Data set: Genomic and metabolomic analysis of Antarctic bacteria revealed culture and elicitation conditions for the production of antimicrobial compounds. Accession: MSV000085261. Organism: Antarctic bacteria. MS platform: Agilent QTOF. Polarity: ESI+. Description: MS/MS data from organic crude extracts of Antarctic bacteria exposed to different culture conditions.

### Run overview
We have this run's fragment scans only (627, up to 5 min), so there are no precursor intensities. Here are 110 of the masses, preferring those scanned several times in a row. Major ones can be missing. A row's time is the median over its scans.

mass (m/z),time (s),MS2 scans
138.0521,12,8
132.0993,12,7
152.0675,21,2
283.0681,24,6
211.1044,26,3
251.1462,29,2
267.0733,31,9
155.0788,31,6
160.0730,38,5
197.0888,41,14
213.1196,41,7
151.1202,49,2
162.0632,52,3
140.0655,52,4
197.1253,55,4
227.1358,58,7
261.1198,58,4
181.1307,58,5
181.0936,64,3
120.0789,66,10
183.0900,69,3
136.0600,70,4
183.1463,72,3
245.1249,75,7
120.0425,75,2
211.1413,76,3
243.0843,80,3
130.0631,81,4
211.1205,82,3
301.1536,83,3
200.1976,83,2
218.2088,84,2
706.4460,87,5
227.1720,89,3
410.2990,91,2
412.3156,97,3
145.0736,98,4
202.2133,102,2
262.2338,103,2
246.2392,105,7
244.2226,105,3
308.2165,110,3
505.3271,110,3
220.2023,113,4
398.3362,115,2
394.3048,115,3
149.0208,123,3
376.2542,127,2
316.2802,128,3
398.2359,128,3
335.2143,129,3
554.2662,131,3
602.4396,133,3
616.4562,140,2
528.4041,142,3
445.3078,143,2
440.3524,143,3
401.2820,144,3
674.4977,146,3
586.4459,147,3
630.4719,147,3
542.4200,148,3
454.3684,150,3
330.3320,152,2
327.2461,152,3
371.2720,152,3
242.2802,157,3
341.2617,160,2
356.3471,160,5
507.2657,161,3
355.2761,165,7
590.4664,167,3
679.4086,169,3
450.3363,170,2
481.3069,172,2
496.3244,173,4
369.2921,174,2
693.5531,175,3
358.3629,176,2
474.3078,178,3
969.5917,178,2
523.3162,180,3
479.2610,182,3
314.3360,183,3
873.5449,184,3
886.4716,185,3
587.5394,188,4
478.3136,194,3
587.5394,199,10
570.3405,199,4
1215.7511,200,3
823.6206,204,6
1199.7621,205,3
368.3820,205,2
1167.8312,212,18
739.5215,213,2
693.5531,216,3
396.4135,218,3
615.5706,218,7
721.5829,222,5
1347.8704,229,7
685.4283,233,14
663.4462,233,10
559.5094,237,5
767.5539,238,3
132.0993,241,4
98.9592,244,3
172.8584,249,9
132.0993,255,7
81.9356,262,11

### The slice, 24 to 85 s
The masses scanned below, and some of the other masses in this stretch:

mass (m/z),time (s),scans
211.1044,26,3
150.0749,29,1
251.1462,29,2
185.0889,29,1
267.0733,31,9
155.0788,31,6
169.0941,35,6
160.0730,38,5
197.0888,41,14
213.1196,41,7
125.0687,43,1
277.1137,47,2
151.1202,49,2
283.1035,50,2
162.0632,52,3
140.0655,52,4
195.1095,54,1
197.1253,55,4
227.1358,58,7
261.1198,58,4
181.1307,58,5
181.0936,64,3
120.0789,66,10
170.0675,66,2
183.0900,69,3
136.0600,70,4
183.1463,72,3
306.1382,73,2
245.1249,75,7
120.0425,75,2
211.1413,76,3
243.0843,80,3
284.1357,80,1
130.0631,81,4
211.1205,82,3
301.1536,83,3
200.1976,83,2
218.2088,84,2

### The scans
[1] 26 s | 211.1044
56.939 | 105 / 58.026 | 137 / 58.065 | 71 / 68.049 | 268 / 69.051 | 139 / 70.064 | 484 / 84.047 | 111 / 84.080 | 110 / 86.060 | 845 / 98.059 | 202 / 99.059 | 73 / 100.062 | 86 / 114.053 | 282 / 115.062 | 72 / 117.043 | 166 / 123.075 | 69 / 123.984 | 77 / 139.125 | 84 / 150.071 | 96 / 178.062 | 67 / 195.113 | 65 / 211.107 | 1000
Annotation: Small ions: 86.060 C4H8NO+, 84.080 C5H10N+, 70.064 C4H8N+, 58.065 C3H8N+. Often a marker: 70.064 (proline immonium); isomers are possible.

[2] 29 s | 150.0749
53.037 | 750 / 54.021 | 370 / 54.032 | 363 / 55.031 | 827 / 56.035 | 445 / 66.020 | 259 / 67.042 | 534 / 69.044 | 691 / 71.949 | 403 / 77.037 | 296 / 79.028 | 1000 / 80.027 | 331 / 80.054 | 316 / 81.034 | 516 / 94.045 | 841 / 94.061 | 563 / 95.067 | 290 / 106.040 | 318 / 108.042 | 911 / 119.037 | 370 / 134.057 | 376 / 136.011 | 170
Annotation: Small ions: 69.044 C3H5N2+.

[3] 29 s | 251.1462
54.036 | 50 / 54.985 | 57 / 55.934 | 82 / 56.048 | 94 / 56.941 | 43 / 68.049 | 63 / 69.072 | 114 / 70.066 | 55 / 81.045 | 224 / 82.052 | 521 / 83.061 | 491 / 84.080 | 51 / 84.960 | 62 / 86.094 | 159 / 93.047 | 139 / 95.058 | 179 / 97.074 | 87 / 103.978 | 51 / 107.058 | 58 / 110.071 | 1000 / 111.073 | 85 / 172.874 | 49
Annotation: Ion formula probably C12H19N4O2+. Class: Carboxylic acids and derivatives.
Peaks: 56.048 C3H6N+; 68.049 C4H6N+; 70.066 C4H8N+; 81.045 C4H5N2+; 83.061 C4H7N2+; 84.080 C5H10N+; 110.071 C5H8N3+

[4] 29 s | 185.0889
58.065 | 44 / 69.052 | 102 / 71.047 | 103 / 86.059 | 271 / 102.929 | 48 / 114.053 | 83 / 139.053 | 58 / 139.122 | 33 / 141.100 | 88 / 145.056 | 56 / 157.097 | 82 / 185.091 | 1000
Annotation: Precursor loses CO2 to 141.100. Small ions: 86.059 C4H8NO+, 58.065 C3H8N+.

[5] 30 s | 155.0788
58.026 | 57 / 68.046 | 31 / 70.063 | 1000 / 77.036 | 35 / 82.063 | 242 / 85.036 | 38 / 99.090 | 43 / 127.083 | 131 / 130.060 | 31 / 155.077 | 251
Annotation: Ion formula probably C5H12N2NaO2+. Another ion of the same compound would help confirm this. Some main peaks are unassigned, so the spectrum may be mixed.

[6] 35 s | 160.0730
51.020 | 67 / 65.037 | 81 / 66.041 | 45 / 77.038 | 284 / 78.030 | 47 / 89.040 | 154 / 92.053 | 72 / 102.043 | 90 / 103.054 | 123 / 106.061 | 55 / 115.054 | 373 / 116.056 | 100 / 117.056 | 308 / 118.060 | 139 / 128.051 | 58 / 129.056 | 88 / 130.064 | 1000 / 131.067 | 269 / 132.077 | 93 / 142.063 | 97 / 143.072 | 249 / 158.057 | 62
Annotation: Tentatively quinolin-4-ylmethanol, OCc1ccnc2ccccc12 (C10H9NO, [M+H]+). Class: Quinolines and derivatives.
Peaks: 65.037 C5H5+ (loss of C5H5NO); 77.038 C6H5+ (loss of C4H5NO); 89.040 C7H5+ (loss of C3H5NO); 103.054 C8H7+ (loss of C2H3NO); 115.054 C9H7+ (loss of CH3NO); 130.064 C9H8N+ (loss of CH2O)
Candidates for C10H9NO [M+H]+, with the chance of each: quinolin-4-ylmethanol, OCc1ccnc2ccccc12 57%; other 43%

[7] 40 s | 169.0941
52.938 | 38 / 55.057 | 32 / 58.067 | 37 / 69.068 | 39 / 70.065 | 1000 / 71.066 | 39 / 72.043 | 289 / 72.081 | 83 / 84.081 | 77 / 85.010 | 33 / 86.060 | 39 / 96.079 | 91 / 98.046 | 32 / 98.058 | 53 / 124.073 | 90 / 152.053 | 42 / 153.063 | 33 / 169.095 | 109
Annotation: Small ions: 84.081 C5H10N+, 72.081 C4H10N+, 72.043 C3H6NO+, 70.065 C4H8N+. Often a marker: 70.065 (proline immonium); isomers are possible.

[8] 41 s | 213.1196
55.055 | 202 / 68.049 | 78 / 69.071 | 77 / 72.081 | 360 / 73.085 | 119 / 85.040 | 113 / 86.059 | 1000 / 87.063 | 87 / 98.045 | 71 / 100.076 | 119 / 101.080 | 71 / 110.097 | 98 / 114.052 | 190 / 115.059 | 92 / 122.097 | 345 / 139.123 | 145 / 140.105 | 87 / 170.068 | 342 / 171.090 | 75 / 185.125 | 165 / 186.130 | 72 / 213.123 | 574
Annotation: Precursor loses CO to 185.125. Small ions: 86.059 C4H8NO+, 72.081 C4H10N+, 69.071 C5H9+, 55.055 C4H7+.

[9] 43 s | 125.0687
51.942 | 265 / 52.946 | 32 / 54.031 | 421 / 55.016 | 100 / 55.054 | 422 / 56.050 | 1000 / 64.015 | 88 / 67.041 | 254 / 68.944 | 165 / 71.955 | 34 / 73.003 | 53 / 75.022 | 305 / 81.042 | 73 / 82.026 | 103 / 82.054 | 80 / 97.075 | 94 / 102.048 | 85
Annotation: Small ions: 56.050 C3H6N+, 55.054 C4H7+, 55.016 C3H3O+.

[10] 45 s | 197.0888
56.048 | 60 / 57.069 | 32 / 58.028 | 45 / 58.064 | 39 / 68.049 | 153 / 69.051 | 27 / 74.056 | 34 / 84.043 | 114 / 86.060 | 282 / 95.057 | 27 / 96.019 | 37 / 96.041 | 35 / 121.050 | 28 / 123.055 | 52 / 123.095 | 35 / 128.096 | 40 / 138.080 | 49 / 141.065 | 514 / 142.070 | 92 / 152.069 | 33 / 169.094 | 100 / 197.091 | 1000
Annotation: Precursor loses CO to 169.094. Small ions: 86.060 C4H8NO+, 58.064 C3H8N+, 58.028 C2H4NO+, 57.069 C4H9+, 56.048 C3H6N+.

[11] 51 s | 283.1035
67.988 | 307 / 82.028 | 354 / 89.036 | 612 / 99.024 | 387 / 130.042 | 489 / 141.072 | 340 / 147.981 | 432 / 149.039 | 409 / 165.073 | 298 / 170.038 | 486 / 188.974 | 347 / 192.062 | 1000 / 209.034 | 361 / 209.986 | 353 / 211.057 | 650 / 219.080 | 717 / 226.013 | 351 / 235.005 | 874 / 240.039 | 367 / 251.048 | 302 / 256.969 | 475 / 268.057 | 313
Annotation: Ion formula probably C16H15N2O3+. A better scan would help confirm this. Some main peaks are unassigned, so the spectrum may be mixed.

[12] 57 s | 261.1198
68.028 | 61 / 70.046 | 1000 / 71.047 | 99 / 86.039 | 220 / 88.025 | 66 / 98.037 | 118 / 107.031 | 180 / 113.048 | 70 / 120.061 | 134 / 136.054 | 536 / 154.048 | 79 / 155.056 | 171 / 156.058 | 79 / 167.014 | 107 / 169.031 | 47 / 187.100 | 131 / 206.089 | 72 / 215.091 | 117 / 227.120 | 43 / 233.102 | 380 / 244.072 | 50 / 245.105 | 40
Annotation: Composition C14H17N2O3+; not identified further. A better scan would help confirm this.

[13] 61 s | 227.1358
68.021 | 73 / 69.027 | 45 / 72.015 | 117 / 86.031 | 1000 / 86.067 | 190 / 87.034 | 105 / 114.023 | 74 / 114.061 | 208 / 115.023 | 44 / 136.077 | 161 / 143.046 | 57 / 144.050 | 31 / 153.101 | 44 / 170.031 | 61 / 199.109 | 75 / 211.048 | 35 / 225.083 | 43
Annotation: Ion formula probably C11H19N2O3+. A better scan would help confirm this. Some main peaks are unassigned, so the spectrum may be mixed.

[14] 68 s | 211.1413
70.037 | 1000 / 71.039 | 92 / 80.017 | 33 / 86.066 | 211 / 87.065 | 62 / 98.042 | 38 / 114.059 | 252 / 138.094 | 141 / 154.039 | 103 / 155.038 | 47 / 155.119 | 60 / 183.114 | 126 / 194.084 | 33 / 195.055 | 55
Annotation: Ion formula probably C11H19N2O2+. Some main peaks are unassigned, so the spectrum may be mixed.

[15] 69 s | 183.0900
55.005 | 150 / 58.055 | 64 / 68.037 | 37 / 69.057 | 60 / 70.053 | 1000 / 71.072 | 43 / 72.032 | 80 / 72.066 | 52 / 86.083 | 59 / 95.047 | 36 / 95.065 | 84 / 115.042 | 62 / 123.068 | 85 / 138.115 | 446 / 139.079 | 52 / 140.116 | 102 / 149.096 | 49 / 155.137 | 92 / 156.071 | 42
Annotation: Tentatively Harman, Cc1nccc2c1[nH]c1ccccc12 (C12H10N2, [M+H]+). A better scan would help confirm this.
Candidates for C12H10N2 [M+H]+, with the chance of each: Harman, Cc1nccc2c1[nH]c1ccccc12 53%; Marinoquinoline J, Cn1cc2nccc-2c2ccccc21 8%; Marinoquinoline A, Cc1nc2ccccc2c2cc[nH]c12 6%; Cc1[nH]ccc2c3ccccc3nc1-2 (in silico) 3%; other 30%

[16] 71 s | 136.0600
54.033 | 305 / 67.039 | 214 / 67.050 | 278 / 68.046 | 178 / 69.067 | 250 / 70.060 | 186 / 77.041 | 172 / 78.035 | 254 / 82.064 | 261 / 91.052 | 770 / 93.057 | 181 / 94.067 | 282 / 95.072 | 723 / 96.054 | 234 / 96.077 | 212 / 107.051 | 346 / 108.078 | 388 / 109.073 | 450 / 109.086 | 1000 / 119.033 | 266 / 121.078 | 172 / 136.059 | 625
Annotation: Precursor loses NH3 to 119.033.

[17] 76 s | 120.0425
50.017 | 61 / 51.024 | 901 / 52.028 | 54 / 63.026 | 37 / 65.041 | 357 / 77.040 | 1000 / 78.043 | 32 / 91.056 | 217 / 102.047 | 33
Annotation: Ion formula probably C5H7NNaO+. Another ion of the same compound would help confirm this. Some main peaks are unassigned, so the spectrum may be mixed.

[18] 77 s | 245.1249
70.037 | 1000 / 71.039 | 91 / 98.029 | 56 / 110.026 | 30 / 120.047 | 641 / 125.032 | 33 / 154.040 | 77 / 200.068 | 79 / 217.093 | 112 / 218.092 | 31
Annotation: Ion formula probably C14H17N2O2+. A better scan would help confirm this.

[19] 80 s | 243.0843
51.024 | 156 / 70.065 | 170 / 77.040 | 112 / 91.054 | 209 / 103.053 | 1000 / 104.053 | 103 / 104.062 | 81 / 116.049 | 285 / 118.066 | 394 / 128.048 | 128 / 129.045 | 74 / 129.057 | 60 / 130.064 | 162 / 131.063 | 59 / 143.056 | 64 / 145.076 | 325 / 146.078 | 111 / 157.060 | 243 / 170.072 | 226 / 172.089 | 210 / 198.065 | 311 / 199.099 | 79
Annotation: Likely lumichrome, Cc1cc2nc3[nH]c(=O)[nH]c(=O)c3nc2cc1C (C12H10N4O2, [M+H]+). A better scan would help confirm this.
Peaks: 51.024 C4H3+; 77.040 C6H5+ phenyl; 91.054 C7H7+; 103.053 C8H7+; 116.049 C8H6N+; 118.066 C8H8N+; 128.048 C9H6N+; 129.045 C8H5N2+; 130.064 C9H8N+; 143.056 C4H7N4O2+; 145.076 C9H9N2+ (loss of C3H2N2O2); 198.065 C11H8N3O+ (loss of CH3NO); 199.099 C11H11N4+ (loss of CO2)
Candidates for C12H10N4O2 [M+H]+, with the chance of each: lumichrome, Cc1cc2nc3[nH]c(=O)[nH]c(=O)c3nc2cc1C 70%; 6,9-dimethyl-1H-benzo[g]pteridine-2,4-dione, Cc1ccc(C)c2nc3c(=O)[nH]c(=O)[nH]c3nc12 4%; 8,9-dimethyl-1H-pyrimido[5,4-c]cinnoline-2,4-dione, Cc1cc2nnc3c(=O)[nH]c(=O)[nH]c3c2cc1C 3%; Cc1cc2nc3[nH]c(=O)c(=O)[nH]c3nc2cc1C 3%; other 20%

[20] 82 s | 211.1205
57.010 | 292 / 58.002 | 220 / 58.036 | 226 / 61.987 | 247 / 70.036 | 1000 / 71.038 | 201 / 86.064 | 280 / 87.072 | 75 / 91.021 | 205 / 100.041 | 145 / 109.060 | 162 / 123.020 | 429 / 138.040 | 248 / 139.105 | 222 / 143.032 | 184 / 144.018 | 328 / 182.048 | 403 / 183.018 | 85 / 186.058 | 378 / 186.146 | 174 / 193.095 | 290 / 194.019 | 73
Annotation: Ion formula probably C14H15N2+. A better scan would help confirm this. Some main peaks are unassigned, so the spectrum may be mixed.

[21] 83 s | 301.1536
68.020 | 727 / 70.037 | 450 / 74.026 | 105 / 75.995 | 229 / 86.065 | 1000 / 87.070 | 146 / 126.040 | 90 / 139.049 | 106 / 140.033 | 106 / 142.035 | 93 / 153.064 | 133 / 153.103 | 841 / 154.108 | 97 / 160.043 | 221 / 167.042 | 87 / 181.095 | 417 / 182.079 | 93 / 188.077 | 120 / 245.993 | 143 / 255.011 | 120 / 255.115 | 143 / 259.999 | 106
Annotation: Ion formula probably C17H21N2O3+. A better scan would help confirm this. Some main peaks are unassigned, so the spectrum may be mixed.

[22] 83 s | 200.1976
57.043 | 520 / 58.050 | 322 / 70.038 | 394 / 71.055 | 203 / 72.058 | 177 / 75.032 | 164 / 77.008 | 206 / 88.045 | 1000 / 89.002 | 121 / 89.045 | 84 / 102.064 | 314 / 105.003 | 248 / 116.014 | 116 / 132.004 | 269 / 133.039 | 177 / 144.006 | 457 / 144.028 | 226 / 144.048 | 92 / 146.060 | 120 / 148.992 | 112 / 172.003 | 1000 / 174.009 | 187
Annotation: No annotation.

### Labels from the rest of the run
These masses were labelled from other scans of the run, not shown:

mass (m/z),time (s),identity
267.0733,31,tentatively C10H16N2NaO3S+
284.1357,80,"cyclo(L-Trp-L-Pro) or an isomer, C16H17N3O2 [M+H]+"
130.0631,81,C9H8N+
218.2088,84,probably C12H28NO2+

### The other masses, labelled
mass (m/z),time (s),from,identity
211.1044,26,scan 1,no label
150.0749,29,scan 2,no label
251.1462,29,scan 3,tentatively C12H19N4O2+
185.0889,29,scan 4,no label
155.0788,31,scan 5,tentatively C5H12N2NaO2+ (the spectrum may be mixed)
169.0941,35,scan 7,no label
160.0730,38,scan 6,"tentatively quinolin-4-ylmethanol, C10H9NO [M+H]+"
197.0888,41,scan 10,no label
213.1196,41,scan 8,no label
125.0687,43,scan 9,no label
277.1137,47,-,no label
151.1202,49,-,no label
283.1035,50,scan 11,tentatively C16H15N2O3+ (the spectrum may be mixed)
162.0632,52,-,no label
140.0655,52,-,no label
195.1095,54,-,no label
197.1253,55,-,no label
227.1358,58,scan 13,tentatively C11H19N2O3+ (the spectrum may be mixed)
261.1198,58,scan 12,probably C14H17N2O3+
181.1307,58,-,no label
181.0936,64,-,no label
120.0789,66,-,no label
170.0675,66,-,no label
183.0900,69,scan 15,"tentatively Harman, C12H10N2 [M+H]+"
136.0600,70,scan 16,no label
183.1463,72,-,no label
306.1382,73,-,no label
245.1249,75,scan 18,tentatively C14H17N2O2+
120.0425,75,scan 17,tentatively C5H7NNaO+ (the spectrum may be mixed)
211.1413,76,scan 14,tentatively C11H19N2O2+ (the spectrum may be mixed)
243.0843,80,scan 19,"likely lumichrome, C12H10N4O2 [M+H]+"
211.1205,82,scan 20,tentatively C14H15N2+ (the spectrum may be mixed)
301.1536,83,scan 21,tentatively C17H21N2O3+ (the spectrum may be mixed)
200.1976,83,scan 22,no label